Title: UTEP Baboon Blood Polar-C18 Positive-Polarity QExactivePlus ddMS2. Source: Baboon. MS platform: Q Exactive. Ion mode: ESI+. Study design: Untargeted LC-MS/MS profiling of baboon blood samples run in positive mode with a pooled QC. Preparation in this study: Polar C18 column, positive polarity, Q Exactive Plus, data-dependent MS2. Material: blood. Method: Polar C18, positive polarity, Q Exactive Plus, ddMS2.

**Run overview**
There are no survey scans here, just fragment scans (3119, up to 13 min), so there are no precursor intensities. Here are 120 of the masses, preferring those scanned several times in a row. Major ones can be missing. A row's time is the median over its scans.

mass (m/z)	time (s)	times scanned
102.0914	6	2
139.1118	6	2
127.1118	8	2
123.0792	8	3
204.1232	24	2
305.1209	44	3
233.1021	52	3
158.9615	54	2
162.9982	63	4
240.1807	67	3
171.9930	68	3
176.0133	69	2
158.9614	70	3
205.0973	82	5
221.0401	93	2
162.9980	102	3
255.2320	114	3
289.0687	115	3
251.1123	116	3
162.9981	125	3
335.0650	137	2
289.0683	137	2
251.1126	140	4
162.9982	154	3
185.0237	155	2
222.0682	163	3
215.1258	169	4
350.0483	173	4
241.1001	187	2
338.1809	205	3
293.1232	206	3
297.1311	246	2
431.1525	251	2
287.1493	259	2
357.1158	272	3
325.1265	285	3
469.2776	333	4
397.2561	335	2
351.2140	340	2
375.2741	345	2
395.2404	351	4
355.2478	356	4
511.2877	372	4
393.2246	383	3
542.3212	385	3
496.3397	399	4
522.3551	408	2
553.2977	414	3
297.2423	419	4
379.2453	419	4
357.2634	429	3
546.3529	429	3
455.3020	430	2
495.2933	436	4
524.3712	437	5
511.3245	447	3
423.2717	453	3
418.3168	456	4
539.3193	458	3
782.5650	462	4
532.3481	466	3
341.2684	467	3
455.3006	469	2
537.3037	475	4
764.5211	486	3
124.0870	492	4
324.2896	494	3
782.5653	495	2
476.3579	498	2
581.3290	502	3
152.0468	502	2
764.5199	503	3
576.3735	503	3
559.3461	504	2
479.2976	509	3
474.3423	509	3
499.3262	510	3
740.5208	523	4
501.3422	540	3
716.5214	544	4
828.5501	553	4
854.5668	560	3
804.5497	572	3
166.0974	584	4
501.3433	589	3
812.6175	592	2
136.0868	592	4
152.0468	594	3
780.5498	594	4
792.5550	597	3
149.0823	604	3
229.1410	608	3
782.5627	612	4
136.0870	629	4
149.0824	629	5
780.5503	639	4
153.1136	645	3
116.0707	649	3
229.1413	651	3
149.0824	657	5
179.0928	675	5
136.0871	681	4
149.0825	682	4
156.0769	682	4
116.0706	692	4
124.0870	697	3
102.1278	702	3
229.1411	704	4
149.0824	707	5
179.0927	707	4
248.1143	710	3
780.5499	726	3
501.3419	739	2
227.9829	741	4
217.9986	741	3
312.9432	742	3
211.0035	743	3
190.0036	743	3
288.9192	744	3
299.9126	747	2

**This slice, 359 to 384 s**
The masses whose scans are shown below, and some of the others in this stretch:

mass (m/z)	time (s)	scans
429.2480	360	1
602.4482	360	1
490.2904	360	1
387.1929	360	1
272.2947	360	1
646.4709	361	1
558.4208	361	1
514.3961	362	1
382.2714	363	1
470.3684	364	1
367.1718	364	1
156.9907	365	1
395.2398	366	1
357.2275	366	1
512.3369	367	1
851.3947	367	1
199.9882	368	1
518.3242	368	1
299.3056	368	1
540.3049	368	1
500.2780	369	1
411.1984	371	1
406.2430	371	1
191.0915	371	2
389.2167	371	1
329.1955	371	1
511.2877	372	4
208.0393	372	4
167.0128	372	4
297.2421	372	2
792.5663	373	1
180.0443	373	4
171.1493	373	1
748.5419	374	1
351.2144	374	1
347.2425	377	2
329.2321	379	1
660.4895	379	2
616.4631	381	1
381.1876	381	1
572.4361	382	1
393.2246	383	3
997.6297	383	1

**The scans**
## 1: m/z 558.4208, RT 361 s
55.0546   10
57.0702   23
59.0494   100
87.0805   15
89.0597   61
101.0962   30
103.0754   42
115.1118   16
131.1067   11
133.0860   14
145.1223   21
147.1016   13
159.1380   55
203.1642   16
Likely formula C27H56O10 ([M+NH4]+, ion C27H60NO10+).
Fragment ions: m/z 55.0546 C4H7+; m/z 57.0702 C4H9+; m/z 59.0494 C3H7O+; m/z 87.0805 C5H11O+; m/z 89.0597 C4H9O2+; m/z 101.0962 C6H13O+; m/z 103.0754 C5H11O2+; m/z 115.1118 C7H15O+; m/z 131.1067 C7H15O2+; m/z 133.0860 C6H13O3+; m/z 145.1223 C8H17O2+; m/z 147.1016 C7H15O3+; m/z 159.1380 C9H19O2+; m/z 203.1642 C11H23O3+

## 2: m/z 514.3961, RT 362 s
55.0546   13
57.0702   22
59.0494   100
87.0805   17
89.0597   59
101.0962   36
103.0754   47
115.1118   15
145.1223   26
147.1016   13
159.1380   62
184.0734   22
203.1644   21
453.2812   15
Ion formula probably C25H56NO9+.
Fragment ions: m/z 55.0546 C4H7+; m/z 57.0702 C4H9+; m/z 59.0494 C3H7O+; m/z 87.0805 C5H11O+; m/z 89.0597 C4H9O2+; m/z 101.0962 C6H13O+; m/z 103.0754 C5H11O2+; m/z 115.1118 C7H15O+; m/z 145.1223 C8H17O2+; m/z 147.1016 C7H15O3+; m/z 159.1380 C9H19O2+; m/z 203.1644 C11H23O3+

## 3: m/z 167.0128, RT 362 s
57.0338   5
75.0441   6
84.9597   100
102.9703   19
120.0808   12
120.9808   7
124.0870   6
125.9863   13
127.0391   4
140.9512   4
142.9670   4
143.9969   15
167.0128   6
Likely inorganic or metal-containing ion.

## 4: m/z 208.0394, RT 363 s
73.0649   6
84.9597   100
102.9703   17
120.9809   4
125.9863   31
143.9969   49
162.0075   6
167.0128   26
Likely calcium adduct ion: CaC7H10N3O2+.

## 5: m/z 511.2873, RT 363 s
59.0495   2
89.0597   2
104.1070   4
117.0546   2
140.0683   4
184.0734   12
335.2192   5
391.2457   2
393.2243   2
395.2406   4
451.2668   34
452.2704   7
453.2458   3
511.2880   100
Neutral losses: C2H4O2 to 451.2668. Small ions: 104.1070 C5H14NO+, 89.0597 C4H9O2+, 59.0495 C3H7O+. No formula scored well. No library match.

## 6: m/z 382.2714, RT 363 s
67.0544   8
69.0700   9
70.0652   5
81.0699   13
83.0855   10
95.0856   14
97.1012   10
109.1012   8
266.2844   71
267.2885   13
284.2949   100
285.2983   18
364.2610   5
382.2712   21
Level 3: C18H40NO5P | [M+H]+ | SPBP 18:0;O2 or isomer. The places of the oxygens and of any double bond are not determined.
Fragment ions: m/z 81.0699 C6H9+; m/z 95.0856 C7H11+; m/z 284.2949 C18H38NO+ loss of H3PO4; m/z 364.2610 C18H39NO4P+ loss of H2O; m/z 382.2712 precursor

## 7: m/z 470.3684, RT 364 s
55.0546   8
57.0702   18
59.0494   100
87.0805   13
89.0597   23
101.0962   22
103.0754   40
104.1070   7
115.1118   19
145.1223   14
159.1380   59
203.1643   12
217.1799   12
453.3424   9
Likely formula C23H48O8 ([M+NH4]+, ion C23H52NO8+).
Fragment ions: m/z 55.0546 C4H7+; m/z 57.0702 C4H9+; m/z 59.0494 C3H7O+; m/z 87.0805 C5H11O+; m/z 89.0597 C4H9O2+; m/z 101.0962 C6H13O+; m/z 103.0754 C5H11O2+; m/z 115.1118 C7H15O+; m/z 145.1223 C8H17O2+; m/z 159.1380 C9H19O2+; m/z 203.1643 C11H23O3+; m/z 217.1799 C12H25O3+; m/z 453.3424 C23H49O8+ loss of NH3
Chance of each structure for C23H48O8 [M+NH4]+: CCCCOCCCOCCOCCOCCOCCOCCOCCOCCCC (in silico): 8%; CCCCCOCCOCCOCCOCCOCCOCCOCCOCCCC: 4%; not listed: 88%

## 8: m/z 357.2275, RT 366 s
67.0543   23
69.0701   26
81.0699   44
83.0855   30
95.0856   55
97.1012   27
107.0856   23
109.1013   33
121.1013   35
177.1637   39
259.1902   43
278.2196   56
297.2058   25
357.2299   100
Neutral losses: C2H4O2 to 297.2058, C6H12O6 to 177.1637. Small ions: 121.1013 C9H13+, 109.1013 C8H13+, 107.0856 C8H11+, 97.1012 C7H13+, 95.0856 C7H11+, 83.0855 C6H11+, 81.0699 C6H9+, 69.0701 C5H9+, 67.0543 C5H7+. No formula scored well. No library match.

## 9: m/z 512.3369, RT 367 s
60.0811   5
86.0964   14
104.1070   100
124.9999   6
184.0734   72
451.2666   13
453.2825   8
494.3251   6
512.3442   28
A weak lead: LPC 16:0;O, C24H50NO8P, [M+H]+.
Fragment ions: m/z 60.0811 C3H10N+; m/z 86.0964 C5H12N+; m/z 104.1070 C5H14NO+; m/z 124.9999 C2H6O4P+; m/z 184.0734 C5H15NO4P+; m/z 494.3251 C24H49NO7P+ loss of H2O

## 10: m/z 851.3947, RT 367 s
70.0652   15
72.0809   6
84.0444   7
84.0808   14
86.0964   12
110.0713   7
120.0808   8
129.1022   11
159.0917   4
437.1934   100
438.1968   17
Small ions: 129.1022 C6H13N2O+, 120.0808 C8H10N+, 110.0713 C5H8N3+, 86.0964 C5H12N+, 84.0808 C5H10N+, 84.0444 C4H6NO+, 72.0809 C4H10N+, 70.0652 C4H8N+. Often a marker: 70.0652 (proline immonium); isomers are possible. No formula scored well. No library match.

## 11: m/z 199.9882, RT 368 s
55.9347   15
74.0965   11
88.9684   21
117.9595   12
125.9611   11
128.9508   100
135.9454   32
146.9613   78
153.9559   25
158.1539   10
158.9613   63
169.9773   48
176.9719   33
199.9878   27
Likely iron adduct ion: FeC5H8N2O3+.

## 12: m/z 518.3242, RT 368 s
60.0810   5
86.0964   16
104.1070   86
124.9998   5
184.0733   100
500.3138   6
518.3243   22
Level 3: LPC 18:3 | C26H48NO7P | [M+H]+. The chain is known only by its carbons and double bonds.
Fragment ions: m/z 60.0810 C3H10N+; m/z 86.0964 C5H12N+; m/z 104.1070 C5H14NO+; m/z 124.9998 C2H6O4P+; m/z 184.0733 C5H15NO4P+; m/z 500.3138 C26H47NO6P+ loss of H2O; m/z 518.3243 precursor

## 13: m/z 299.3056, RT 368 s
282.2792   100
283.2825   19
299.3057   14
[M+H]+ of C18H38N2O; a weak lead is N-(2-aminoethyl)hexadecanamide, CCCCCCCCCCCCCCCC(=O)NCCN or something close to it.
Fragment ions: m/z 282.2792 C18H36NO+ loss of NH3; m/z 299.3057 precursor

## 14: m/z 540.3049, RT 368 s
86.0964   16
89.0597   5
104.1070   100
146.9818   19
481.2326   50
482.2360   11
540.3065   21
Elutes with scan 12, and the two masses fit one molecule, C26H48NO7P, as [M+H]+ there and [M+Na]+ here. So this ion is probably C26H48NNaO7P+.
Fragment ions: m/z 86.0964 C5H12N+; m/z 104.1070 C5H14NO+; m/z 146.9818 C2H5NaO4P+; m/z 481.2326 C23H39NaO7P+ loss of C3H9N; m/z 540.3065 precursor

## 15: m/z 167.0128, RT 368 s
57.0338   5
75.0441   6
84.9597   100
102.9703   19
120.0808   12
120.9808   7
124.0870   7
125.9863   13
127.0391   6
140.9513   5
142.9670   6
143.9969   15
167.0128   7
Likely inorganic or metal-containing ion.

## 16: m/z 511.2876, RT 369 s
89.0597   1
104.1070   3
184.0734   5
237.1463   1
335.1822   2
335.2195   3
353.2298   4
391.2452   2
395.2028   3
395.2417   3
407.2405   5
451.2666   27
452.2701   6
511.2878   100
Likely formula C25H44O9 ([M+Na]+, ion C25H44NaO9+). A better scan would help confirm this.
Fragment ions: m/z 89.0597 C4H9O2+; m/z 237.1463 C12H22NaO3+; m/z 335.1822 C17H28NaO5+; m/z 335.2195 C18H32NaO4+; m/z 353.2298 C18H34NaO5+; m/z 391.2452 C21H36NaO5+; m/z 395.2028 C19H32NaO7+; m/z 407.2405 C21H36NaO6+; m/z 451.2666 C23H40NaO7+ loss of C2H4O2; m/z 511.2878 precursor

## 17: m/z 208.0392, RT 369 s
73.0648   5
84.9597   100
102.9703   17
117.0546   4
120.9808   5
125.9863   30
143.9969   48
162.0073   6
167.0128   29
Likely calcium adduct ion: CaC7H10N3O2+.

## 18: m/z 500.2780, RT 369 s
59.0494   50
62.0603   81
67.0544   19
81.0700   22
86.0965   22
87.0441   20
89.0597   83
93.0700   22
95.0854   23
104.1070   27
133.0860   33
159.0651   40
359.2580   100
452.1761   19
Ion formula C25H43NO7P+; adduct and structure open.
Fragment ions: m/z 59.0494 C3H7O+; m/z 62.0603 C2H8NO+; m/z 67.0544 C5H7+; m/z 81.0700 C6H9+; m/z 86.0965 C5H12N+; m/z 87.0441 C4H7O2+; m/z 93.0700 C7H9+; m/z 95.0854 C7H11+; m/z 104.1070 C5H14NO+; m/z 159.0651 C7H11O4+; m/z 359.2580 C23H35O3+

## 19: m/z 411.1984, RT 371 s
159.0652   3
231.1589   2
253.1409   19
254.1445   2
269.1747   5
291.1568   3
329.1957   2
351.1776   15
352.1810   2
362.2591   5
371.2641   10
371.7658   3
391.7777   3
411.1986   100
Ion formula probably C19H32NaO8+.
Fragment ions: m/z 159.0652 C7H11O4+; m/z 231.1589 C12H23O4+; m/z 253.1409 C12H22NaO4+; m/z 269.1747 C15H25O4+; m/z 291.1568 C15H24NaO4+; m/z 329.1957 C17H29O6+ loss of C2H3NaO2; m/z 351.1776 C17H28NaO6+ loss of C2H4O2; m/z 411.1986 precursor

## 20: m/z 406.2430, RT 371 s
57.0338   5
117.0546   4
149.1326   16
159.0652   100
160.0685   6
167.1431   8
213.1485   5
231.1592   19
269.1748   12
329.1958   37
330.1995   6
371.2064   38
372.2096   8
Ion formula probably C19H36NO8+.
Fragment ions: m/z 57.0338 C3H5O+; m/z 117.0546 C5H9O3+; m/z 149.1326 C11H17+; m/z 159.0652 C7H11O4+; m/z 167.1431 C11H19O+; m/z 213.1485 C12H21O3+; m/z 231.1592 C12H23O4+; m/z 269.1748 C15H25O4+; m/z 329.1958 C17H29O6+ loss of C2H7NO2; m/z 371.2064 C19H31O7+ loss of H2O + NH3

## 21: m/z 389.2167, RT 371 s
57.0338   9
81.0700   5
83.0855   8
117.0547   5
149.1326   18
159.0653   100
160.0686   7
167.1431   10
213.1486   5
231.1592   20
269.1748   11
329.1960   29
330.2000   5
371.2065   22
Ion formula C19H33O8+; adduct and structure open.
Fragment ions: m/z 57.0338 C3H5O+; m/z 81.0700 C6H9+; m/z 83.0855 C6H11+; m/z 117.0547 C5H9O3+; m/z 149.1326 C11H17+; m/z 159.0653 C7H11O4+; m/z 167.1431 C11H19O+; m/z 213.1486 C12H21O3+; m/z 231.1592 C12H23O4+; m/z 269.1748 C15H25O4+; m/z 329.1960 C17H29O6+ loss of C2H4O2; m/z 371.2065 C19H31O7+ loss of H2O

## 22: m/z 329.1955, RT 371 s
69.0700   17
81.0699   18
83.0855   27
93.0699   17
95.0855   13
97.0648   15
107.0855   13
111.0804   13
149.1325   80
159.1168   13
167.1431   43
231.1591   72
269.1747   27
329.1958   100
Ion formula probably C17H29O6+.
Fragment ions: m/z 69.0700 C5H9+; m/z 81.0699 C6H9+; m/z 83.0855 C6H11+; m/z 93.0699 C7H9+; m/z 95.0855 C7H11+; m/z 97.0648 C6H9O+; m/z 107.0855 C8H11+; m/z 111.0804 C7H11O+; m/z 149.1325 C11H17+; m/z 159.1168 C12H15+; m/z 167.1431 C11H19O+; m/z 231.1591 C12H23O4+ loss of C5H6O2; m/z 269.1747 C15H25O4+ loss of C2H4O2; m/z 329.1958 precursor

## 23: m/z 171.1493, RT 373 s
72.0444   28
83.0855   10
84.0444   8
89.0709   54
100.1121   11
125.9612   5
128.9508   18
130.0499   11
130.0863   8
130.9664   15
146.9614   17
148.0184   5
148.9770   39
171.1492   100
Likely formula C9H18N2O ([M+H]+, ion C9H19N2O+).
Fragment ions: m/z 72.0444 C3H6NO+ loss of C6H13N; m/z 83.0855 C6H11+ loss of C3H8N2O; m/z 84.0444 C4H6NO+ loss of C5H13N; m/z 89.0709 C3H9N2O+ loss of C6H10; m/z 100.1121 C6H14N+ loss of C3H5NO; m/z 171.1492 precursor

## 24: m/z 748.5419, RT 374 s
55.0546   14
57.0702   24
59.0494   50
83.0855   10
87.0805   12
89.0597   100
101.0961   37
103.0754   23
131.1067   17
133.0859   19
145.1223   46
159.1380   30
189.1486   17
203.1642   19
Likely formula C36H74O14 ([M+NH4]+, ion C36H78NO14+).
Fragment ions: m/z 55.0546 C4H7+; m/z 57.0702 C4H9+; m/z 59.0494 C3H7O+; m/z 83.0855 C6H11+; m/z 87.0805 C5H11O+; m/z 89.0597 C4H9O2+; m/z 101.0961 C6H13O+; m/z 103.0754 C5H11O2+; m/z 131.1067 C7H15O2+; m/z 133.0859 C6H13O3+; m/z 145.1223 C8H17O2+; m/z 159.1380 C9H19O2+; m/z 189.1486 C10H21O3+; m/z 203.1642 C11H23O3+

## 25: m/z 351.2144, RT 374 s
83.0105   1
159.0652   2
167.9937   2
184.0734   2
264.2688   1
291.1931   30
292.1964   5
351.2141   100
Ion formula C18H32NaO5+; adduct and structure open. May be an in-source fragment.
Fragment ions: m/z 83.0105 C2H4NaO2+; m/z 159.0652 C7H11O4+; m/z 291.1931 C16H28NaO3+ loss of C2H4O2; m/z 351.2141 precursor

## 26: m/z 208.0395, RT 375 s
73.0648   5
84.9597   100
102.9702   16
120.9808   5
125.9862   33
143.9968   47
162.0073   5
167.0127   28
Likely calcium adduct ion: CaC7H10N3O2+.

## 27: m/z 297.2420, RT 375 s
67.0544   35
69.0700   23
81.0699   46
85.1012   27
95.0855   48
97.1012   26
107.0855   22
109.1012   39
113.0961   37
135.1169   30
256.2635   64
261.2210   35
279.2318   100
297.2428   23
Ion formula C18H33O3+; adduct and structure open.
Fragment ions: m/z 67.0544 C5H7+; m/z 69.0700 C5H9+; m/z 81.0699 C6H9+; m/z 85.1012 C6H13+; m/z 95.0855 C7H11+; m/z 97.1012 C7H13+; m/z 107.0855 C8H11+; m/z 109.1012 C8H13+; m/z 113.0961 C7H13O+; m/z 135.1169 C10H15+; m/z 261.2210 C18H29O+ loss of 2 H2O; m/z 279.2318 C18H31O2+ loss of H2O; m/z 297.2428 precursor

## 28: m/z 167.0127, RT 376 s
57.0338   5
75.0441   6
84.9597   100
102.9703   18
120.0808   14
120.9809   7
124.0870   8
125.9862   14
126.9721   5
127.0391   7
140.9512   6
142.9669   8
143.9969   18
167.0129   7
Likely inorganic or metal-containing ion.

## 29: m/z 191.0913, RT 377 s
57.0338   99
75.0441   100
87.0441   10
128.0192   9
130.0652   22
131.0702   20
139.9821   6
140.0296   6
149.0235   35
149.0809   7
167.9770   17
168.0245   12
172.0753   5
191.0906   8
Likely formula C8H14O5 ([M+H]+, ion C8H15O5+).
Fragment ions: m/z 57.0338 C3H5O+; m/z 75.0441 C3H7O2+; m/z 87.0441 C4H7O2+; m/z 131.0702 C6H11O3+ loss of C2H4O2; m/z 149.0809 C6H13O4+ loss of C2H2O; m/z 191.0906 precursor

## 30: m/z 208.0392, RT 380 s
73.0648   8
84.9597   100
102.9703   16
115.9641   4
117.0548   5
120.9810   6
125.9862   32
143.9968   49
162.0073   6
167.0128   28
Likely calcium adduct ion: CaC7H10N3O2+.

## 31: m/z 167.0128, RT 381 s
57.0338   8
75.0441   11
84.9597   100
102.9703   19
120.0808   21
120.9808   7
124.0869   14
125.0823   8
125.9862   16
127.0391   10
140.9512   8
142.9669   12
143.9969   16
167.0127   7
Likely inorganic or metal-containing ion.

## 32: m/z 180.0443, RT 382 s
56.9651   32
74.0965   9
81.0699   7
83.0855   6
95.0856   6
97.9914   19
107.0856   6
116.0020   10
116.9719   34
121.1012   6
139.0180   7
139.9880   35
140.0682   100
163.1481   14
No formula scored well. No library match.

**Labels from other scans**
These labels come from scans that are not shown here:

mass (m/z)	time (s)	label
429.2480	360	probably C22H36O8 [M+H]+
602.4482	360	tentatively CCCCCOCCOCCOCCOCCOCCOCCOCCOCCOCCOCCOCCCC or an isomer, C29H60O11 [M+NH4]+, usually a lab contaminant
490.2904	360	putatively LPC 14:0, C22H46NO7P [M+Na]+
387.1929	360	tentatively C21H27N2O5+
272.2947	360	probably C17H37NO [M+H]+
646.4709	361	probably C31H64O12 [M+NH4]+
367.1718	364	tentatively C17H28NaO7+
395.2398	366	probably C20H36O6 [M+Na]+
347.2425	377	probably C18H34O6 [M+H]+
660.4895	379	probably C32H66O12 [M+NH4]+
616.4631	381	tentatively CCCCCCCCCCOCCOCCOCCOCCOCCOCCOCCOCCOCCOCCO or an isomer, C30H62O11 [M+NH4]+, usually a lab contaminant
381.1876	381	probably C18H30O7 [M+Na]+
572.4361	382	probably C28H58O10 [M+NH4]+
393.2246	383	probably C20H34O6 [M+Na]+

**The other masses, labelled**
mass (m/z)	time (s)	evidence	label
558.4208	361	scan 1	probably C27H56O10 [M+NH4]+
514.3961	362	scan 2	tentatively C25H56NO9+
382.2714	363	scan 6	tentatively SPBP 18:0;O2 or an isomer, C18H40NO5P [M+H]+
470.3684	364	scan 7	probably C23H48O8 [M+NH4]+
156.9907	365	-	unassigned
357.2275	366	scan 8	unassigned
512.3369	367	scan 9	tentatively LPC 16:0;O, C24H50NO8P [M+H]+
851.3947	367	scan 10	unassigned
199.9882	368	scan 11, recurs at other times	probably an iron adduct ion (perhaps background, or a peak's tail)
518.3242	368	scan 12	LPC 18:3, C26H48NO7P [M+H]+
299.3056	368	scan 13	tentatively N-(2-aminoethyl)hexadecanamide or an isomer, C18H38N2O [M+H]+, usually a lab contaminant
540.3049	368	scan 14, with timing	probably [M+Na]+ of the molecule that gives 518.3242 (LPC 18:3)
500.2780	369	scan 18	C25H43NO7P+
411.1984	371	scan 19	tentatively C19H32NaO8+
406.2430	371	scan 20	tentatively C19H36NO8+
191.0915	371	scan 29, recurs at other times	probably C8H14O5 [M+H]+ (perhaps background, or a peak's tail)
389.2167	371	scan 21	C19H33O8+
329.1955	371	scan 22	tentatively C17H29O6+
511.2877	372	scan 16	probably C25H44O9 [M+Na]+
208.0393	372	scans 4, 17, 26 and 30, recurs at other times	probably a calcium adduct ion (perhaps background, or a peak's tail)
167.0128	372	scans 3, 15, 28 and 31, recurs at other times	probably an inorganic or metal-containing ion (perhaps background, or a peak's tail)
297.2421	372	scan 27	C18H33O3+
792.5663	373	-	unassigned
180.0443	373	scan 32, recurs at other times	unassigned (perhaps background, or a peak's tail)
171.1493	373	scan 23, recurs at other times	probably C9H18N2O [M+H]+ (perhaps background, or a peak's tail)
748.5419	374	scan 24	probably C36H74O14 [M+NH4]+
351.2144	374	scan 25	C18H32NaO5+
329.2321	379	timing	probably [M+H-H2O]+ of the molecule that gives 347.2425 (C18H34O6)
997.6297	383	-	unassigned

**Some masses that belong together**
- At 368 s, 2 masses probably come from one molecule, LPC 18:3 (C26H48NO7P): 518.3242 [M+H]+ and 540.3049 [M+Na]+.
- At 377 s, 2 masses probably come from one molecule, C18H34O6: 347.2425 [M+H]+ and 329.2321 [M+H-H2O]+.